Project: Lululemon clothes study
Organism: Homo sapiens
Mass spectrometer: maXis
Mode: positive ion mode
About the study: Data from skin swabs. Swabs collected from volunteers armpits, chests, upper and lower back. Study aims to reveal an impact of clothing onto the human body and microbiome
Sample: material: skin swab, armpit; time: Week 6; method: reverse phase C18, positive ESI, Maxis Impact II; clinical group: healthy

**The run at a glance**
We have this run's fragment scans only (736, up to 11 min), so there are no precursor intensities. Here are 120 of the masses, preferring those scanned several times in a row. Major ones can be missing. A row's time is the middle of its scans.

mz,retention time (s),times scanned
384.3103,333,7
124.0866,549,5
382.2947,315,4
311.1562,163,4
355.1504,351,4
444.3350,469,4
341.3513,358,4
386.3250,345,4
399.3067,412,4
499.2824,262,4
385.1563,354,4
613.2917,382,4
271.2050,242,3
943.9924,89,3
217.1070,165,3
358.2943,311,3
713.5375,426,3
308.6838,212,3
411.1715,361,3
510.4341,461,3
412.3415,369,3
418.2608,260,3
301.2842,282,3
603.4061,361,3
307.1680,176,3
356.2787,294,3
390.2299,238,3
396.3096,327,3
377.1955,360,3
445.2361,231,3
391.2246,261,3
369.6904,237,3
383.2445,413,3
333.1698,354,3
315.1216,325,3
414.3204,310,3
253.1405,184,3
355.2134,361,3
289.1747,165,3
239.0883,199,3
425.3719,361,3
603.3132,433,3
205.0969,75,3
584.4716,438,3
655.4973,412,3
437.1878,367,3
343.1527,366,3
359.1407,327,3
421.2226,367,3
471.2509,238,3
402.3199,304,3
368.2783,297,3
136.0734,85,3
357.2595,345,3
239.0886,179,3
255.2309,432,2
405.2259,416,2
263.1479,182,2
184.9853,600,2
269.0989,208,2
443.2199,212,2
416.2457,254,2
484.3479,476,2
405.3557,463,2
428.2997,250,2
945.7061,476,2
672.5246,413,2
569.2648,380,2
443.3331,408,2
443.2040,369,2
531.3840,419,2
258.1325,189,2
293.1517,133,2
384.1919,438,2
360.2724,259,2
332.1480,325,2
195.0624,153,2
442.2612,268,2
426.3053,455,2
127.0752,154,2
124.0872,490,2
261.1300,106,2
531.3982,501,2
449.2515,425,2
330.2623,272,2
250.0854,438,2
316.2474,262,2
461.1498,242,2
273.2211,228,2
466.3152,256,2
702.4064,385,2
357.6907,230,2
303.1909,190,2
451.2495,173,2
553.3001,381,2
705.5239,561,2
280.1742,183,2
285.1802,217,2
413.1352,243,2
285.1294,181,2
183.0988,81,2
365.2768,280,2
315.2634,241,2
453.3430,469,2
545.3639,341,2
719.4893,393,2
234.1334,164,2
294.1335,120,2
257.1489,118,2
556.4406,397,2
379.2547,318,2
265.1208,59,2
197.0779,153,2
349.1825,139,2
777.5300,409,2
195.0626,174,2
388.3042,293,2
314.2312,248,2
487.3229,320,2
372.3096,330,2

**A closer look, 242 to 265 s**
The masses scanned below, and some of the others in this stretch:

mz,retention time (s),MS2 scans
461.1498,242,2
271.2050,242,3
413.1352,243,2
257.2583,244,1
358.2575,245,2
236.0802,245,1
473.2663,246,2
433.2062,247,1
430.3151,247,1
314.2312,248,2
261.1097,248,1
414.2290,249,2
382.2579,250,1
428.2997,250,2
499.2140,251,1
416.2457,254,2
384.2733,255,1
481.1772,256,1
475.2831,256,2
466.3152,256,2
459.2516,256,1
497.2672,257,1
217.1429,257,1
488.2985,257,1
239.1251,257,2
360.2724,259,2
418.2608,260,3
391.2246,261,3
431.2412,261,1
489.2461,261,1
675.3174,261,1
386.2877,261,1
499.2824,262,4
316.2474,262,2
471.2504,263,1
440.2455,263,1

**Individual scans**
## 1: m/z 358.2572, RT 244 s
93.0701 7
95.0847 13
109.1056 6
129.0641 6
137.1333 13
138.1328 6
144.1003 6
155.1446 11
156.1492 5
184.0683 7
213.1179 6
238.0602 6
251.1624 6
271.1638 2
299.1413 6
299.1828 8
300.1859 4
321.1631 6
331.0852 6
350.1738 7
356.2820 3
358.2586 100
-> Tentative composition C19H36NO5+. This scan alone may not settle the call.

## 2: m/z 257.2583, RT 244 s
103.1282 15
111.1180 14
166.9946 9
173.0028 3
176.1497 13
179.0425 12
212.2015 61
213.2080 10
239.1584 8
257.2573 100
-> [M+H]+ of C15H32N2O, probably N-[3-(dimethylamino)propyl]decanamide, CCCCCCCCCC(=O)NCCCN(C)C. This scan alone may not settle the call. (p = 0.74).
Chance of each structure for C15H32N2O [M+H]+:
- N-[3-(dimethylamino)propyl]decanamide, CCCCCCCCCC(=O)NCCCN(C)C: 0.74
- other: 0.26
Assigned peaks:
- 257.2573 precursor
- 212.2015 C13H26NO+ (C2H7N lost)
- 111.1180 C8H15+

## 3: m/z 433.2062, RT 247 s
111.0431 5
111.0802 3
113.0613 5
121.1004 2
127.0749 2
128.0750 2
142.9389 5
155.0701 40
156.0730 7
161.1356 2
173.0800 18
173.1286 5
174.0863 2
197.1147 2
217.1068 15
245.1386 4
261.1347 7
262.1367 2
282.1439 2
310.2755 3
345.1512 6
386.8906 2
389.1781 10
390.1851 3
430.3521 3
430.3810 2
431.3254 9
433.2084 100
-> Tentative composition C20H33O10+. (p = 0.74).
Chance of each structure for C20H32O10 [M+H]+:
- 1,4,7,14,17,20-hexaoxacyclohexacosane-8,13,21,26-tetrone, O=C1CCCCC(=O)OCCOCCOC(=O)CCCCC(=O)OCCOCCO1: 0.49
- other: 0.51
Assigned peaks:
- 433.2084 precursor
- 389.1781 C18H29O9+ (C2H4O lost)
- 345.1512 C16H25O8+ (C4H8O2 lost)
- 261.1347 C12H21O6+
- 245.1386 C12H21O5+
- 217.1068 C10H17O5+
- 173.0800 C8H13O4+
- 155.0701 C8H11O3+
- 127.0749 C7H11O2+
- 121.1004 C9H13+
- 113.0613 C6H9O2+
- 111.0802 C7H11O+
- 111.0431 C6H7O2+

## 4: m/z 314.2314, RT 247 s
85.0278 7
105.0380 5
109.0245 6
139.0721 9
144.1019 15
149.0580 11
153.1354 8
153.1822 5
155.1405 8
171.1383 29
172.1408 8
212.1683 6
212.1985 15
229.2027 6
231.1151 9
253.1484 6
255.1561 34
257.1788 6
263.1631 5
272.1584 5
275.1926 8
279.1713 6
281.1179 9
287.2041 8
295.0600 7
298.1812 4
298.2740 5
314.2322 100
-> Tentative composition C17H32NO4+. This scan alone may not settle the call.

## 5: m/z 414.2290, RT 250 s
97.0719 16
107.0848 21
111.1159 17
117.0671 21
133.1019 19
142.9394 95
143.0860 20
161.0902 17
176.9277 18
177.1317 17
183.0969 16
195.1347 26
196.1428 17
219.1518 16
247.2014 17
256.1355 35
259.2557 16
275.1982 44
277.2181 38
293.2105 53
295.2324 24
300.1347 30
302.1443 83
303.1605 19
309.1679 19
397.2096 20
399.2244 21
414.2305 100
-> Small ions: 111.1159 C8H15+. Formula: undetermined. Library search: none.

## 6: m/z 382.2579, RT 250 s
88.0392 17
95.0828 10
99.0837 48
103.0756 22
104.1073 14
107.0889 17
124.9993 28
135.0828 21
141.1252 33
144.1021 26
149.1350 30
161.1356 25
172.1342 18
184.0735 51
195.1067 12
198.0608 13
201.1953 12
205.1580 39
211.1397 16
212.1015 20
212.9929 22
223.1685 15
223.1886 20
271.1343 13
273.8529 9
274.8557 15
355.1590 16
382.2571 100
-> Small ions: 104.1073 C5H14NO+, 88.0392 C3H6NO2+. Often a marker: 104.1073 (choline); isomers are possible. Formula: undetermined. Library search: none.

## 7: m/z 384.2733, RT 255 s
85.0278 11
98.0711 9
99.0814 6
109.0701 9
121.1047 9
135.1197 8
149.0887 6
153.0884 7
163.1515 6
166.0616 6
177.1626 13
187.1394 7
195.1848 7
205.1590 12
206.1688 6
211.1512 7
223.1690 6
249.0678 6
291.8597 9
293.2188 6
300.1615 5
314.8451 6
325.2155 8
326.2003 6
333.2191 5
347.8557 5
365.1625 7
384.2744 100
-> Tentative composition C21H38NO5+.

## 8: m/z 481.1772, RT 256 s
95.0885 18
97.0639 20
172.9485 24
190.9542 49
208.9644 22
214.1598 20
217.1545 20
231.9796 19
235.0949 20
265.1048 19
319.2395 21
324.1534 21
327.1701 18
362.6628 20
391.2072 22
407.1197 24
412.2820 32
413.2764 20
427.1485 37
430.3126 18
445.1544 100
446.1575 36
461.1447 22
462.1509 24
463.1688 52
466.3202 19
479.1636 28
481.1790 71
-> Mass differences fit H2O to 463.1688, 2 H2O to 445.1544, 3 H2O to 427.1485. Formula: undetermined. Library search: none.

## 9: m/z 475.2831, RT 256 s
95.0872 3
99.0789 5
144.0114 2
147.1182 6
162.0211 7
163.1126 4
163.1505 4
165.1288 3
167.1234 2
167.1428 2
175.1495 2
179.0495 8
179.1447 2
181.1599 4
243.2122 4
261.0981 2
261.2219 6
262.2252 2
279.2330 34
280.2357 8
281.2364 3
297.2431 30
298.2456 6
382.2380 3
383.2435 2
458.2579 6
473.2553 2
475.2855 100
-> Ion C23H43N2O6S+, likely [M+H]+ of C23H42N2O6S; structure open. This scan alone may not settle the call. (p = 0.75).
Assigned peaks:
- 475.2855 precursor
- 458.2579 C23H40NO6S+ (NH3 lost)
- 297.2431 C18H33O3+
- 279.2330 C18H31O2+
- 181.1599 C12H21O+
- 179.1447 C12H19O+
- 167.1428 C11H19O+
- 165.1288 C11H17O+
- 163.1126 C11H15O+
- 162.0211 C5H8NO3S+
- 147.1182 C11H15+
- 144.0114 C5H6NO2S+
- 99.0789 C6H11O+
- 95.0872 C7H11+

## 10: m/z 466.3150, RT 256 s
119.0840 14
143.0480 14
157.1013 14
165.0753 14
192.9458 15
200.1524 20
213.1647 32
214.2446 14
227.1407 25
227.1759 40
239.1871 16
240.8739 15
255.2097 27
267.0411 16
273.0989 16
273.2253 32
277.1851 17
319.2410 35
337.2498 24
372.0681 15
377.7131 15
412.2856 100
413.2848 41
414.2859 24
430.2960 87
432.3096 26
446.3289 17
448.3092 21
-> [M+H]+ of C26H43NO6; a weak lead is glycocholic acid, CC(CCC(=O)NCC(=O)O)C1CCC2C3C(O)CC4CC(O)CCC4(C)C3CC(O)C12C or something close to it. (p = 0.58). Likely class: Steroids and steroid derivatives.
Assigned peaks:
- 448.3092 C26H42NO5+ (H2O lost)
- 430.2960 C26H40NO4+ (2 H2O lost)
- 414.2859 C22H40NO6+ (C4H4 lost)
- 412.2856 C26H38NO3+ (3 H2O lost)
- 337.2498 C24H33O+
- 319.2410 C24H31+
- 255.2097 C19H27+
- 227.1407 C16H19O+
- 213.1647 C16H21+
- 165.0753 C6H13O5+
- 157.1013 C12H13+
- 143.0480 C10H7O+
- 119.0840 C9H11+

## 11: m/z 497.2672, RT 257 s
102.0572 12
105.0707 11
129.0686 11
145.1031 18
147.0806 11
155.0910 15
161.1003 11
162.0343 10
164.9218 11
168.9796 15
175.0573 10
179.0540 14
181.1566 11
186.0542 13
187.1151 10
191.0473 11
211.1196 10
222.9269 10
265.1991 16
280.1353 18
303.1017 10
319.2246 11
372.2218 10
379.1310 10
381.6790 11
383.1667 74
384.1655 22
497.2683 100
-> Elutes with scan 9, and the two masses fit one molecule, C23H42N2O6S, as [M+H]+ there and [M+Na]+ here. Without that clue: [M+H]+ of C25H40N2O6S; a weak lead is LTD4, CCCCCC=CCC=CC=CC=CC(SCC(N)C(=O)NCC(=O)O)C(O)CCCC(=O)O or something close to it. This scan alone may not settle the call. (p = 0.51).
Assigned peaks:
- 497.2683 precursor
- 384.1655 C22H26NO3S+
- 372.2218 C19H34NO4S+
- 303.1017 C12H19N2O5S+
- 280.1353 C15H22NO2S+
- 211.1196 C8H19O6+
- 187.1151 C10H19OS+
- 186.0542 C11H8NO2+
- 175.0573 C11H11S+
- 168.9796 C3H5O6S+
- 161.1003 C8H17OS+
- 147.0806 C10H11O+
- 129.0686 C10H9+
- 105.0707 C8H9+

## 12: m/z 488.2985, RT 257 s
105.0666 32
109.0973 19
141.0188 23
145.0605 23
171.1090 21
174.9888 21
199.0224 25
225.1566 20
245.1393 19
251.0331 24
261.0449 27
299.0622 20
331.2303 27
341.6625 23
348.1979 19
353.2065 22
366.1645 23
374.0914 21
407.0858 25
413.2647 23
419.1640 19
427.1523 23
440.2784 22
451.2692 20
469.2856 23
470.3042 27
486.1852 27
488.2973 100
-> Comes out with scan 10, and the two masses fit one molecule, C26H43NO6, as [M+H]+ there and [M+Na]+ here. That would make the ion C26H43NNaO6+.

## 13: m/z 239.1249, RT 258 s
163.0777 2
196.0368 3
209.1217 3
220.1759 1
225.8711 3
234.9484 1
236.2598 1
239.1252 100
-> Tentative composition C13H19O4+. This scan alone may not settle the call.

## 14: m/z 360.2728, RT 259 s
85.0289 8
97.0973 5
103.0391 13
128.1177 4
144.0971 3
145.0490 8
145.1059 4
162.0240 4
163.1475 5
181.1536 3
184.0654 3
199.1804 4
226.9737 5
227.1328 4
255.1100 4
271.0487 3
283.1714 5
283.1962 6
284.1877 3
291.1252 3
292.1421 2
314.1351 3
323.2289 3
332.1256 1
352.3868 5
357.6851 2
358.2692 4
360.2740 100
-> Tentative composition C19H38NO5+. This scan alone may not settle the call.

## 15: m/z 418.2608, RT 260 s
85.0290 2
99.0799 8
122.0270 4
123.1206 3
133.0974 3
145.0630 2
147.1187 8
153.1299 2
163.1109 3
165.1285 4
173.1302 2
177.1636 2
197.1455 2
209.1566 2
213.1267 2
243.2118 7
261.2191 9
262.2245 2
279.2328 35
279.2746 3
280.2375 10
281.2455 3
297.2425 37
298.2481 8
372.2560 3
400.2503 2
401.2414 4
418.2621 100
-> Ion C21H40NO5S+, likely [M+H]+ of C21H39NO5S; structure open. This scan alone may not settle the call. (p = 0.92).
Assigned peaks:
- 418.2621 precursor
- 400.2503 C21H38NO4S+ (H2O lost)
- 372.2560 C20H38NO3S+ (CH2O2 lost)
- 297.2425 C18H33O3+
- 281.2455 C18H33O2+
- 279.2328 C18H31O2+
- 261.2191 C18H29O+
- 213.1267 C15H17O+
- 177.1636 C13H21+
- 165.1285 C11H17O+
- 163.1109 C11H15O+
- 145.0630 C10H9O+
- 122.0270 C3H8NO2S+
- 99.0799 C6H11O+
- 85.0290 C4H5O2+

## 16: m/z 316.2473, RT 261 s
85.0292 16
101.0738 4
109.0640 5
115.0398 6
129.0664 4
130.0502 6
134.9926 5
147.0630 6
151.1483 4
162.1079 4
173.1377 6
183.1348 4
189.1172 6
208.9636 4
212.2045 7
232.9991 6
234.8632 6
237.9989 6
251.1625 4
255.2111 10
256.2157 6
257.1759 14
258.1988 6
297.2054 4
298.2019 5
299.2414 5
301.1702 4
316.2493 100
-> Tentative composition C17H34NO4+.

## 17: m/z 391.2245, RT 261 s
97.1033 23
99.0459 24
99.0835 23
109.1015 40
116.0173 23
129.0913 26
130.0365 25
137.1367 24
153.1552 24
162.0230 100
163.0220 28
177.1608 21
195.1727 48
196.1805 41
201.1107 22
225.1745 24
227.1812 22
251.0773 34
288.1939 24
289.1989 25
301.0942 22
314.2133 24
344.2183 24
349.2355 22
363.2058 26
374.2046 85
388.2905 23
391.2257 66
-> Small ions: 99.0459 C5H7O2+. Formula: undetermined. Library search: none.

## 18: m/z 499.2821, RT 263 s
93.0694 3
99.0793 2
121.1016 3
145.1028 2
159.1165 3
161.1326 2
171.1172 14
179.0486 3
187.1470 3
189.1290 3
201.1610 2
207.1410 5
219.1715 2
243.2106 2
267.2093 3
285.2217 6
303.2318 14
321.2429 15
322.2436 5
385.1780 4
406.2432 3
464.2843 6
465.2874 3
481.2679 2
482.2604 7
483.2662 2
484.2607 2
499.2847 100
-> Ion C25H43N2O6S+, likely [M+H]+ of C25H42N2O6S; structure open. (p = 0.81).
Chance of each structure for C25H42N2O6S [M+H]+:
- Leukotriene D-3, CCCCCCCCC=CC=CC=CC(SCC(N)C(=O)NCC(=O)O)C(O)CCCC(=O)O: 0.13
- CCCCCC(O)C(C=CCCC=CCC=CCCCC(=O)O)SCC(N)C(=O)NCC(=O)O (in silico): 0.07
- other: 0.80
Assigned peaks:
- 499.2847 precursor
- 482.2604 C25H40NO6S+ (NH3 lost)
- 481.2679 C25H41N2O5S+ (H2O lost)
- 406.2432 C23H36NO3S+ (C2H7NO3 lost)
- 385.1780 C18H29N2O5S+
- 243.2106 C18H27+
- 219.1715 C10H23N2O3+
- 207.1410 C10H23O2S+
- 201.1610 C10H21N2O2+
- 187.1470 C14H19+
- 171.1172 C13H15+
- 161.1326 C12H17+
- 159.1165 C12H15+
- 121.1016 C9H13+
- 99.0793 C6H11O+
- 93.0694 C7H9+

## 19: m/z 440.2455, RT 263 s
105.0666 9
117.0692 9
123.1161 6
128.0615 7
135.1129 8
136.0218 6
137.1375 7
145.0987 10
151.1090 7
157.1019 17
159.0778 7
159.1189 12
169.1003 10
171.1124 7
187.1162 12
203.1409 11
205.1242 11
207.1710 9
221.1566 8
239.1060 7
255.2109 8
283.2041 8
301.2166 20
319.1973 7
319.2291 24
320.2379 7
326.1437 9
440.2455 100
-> Appears at about the same time as scan 15, and together they fit one molecule, C21H39NO5S, as [M+H]+ there and [M+Na]+ here. Going by this scan only: Tentative composition C23H38NO5S+. This scan alone may not settle the call. (p = 0.78).
Chance of each structure for C23H37NO5S [M+H]+:
- 14,15-LTE4 (LMFA03020033), CCCCCC(O)C(C=CC=CC=CCC=CCCCC(=O)O)SCC(N)C(=O)O: 0.22
- other: 0.78
Assigned peaks:
- 440.2455 precursor
- 326.1437 C16H24NO4S+
- 283.2041 C20H27O+
- 255.2109 C19H27+
- 239.1060 C16H15O2+
- 221.1566 C11H25O2S+
- 203.1409 C14H19O+
- 187.1162 C10H19OS+
- 169.1003 C13H13+
- 159.1189 C9H19S+
- 157.1019 C12H13+
- 136.0218 C7H6NS+
- 123.1161 C9H15+
- 117.0692 C9H9+

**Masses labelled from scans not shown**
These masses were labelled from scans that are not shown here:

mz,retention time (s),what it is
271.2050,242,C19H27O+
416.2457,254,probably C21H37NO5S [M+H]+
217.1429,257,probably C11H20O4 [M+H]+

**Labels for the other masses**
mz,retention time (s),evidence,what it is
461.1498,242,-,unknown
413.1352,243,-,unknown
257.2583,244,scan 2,"likely N-[3-(dimethylamino)propyl]decanamide, C15H32N2O [M+H]+, usually a lab contaminant"
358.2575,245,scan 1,tentatively C19H36NO5+
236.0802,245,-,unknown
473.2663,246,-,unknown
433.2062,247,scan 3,tentatively C20H33O10+
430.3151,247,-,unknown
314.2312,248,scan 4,tentatively C17H32NO4+
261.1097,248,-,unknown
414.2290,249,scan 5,unknown
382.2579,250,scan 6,unknown
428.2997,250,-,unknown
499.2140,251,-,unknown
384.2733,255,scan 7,tentatively C21H38NO5+
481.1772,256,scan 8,unknown
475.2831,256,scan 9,probably C23H42N2O6S [M+H]+
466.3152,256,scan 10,"tentatively glycocholic acid or an isomer, C26H43NO6 [M+H]+"
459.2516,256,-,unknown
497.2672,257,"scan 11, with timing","tentatively LTD4 or an isomer, C25H40N2O6S [M+H]+, though it may just be [M+Na]+ of the molecule that gives 475.2831 (C23H42N2O6S)"
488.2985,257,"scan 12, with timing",probably [M+Na]+ of the molecule that gives 466.3152 (tentatively glycocholic acid or an isomer)
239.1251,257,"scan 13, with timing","tentatively C13H19O4+, though it may just be [M+Na]+ of the molecule that gives 217.1429 (C11H20O4)"
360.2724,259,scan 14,tentatively C19H38NO5+
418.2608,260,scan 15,probably C21H39NO5S [M+H]+
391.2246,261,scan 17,unknown
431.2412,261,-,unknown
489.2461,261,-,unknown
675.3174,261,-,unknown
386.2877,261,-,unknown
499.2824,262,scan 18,probably C25H42N2O6S [M+H]+
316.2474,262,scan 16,tentatively C17H34NO4+
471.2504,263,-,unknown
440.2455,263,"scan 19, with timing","tentatively C23H38NO5S+, though it may just be [M+Na]+ of the molecule that gives 418.2608 (C21H39NO5S)"

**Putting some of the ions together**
- At 256 s, 2 masses probably come from one molecule, tentatively glycocholic acid or an isomer (C26H43NO6): 466.3152 [M+H]+ and 488.2985 [M+Na]+.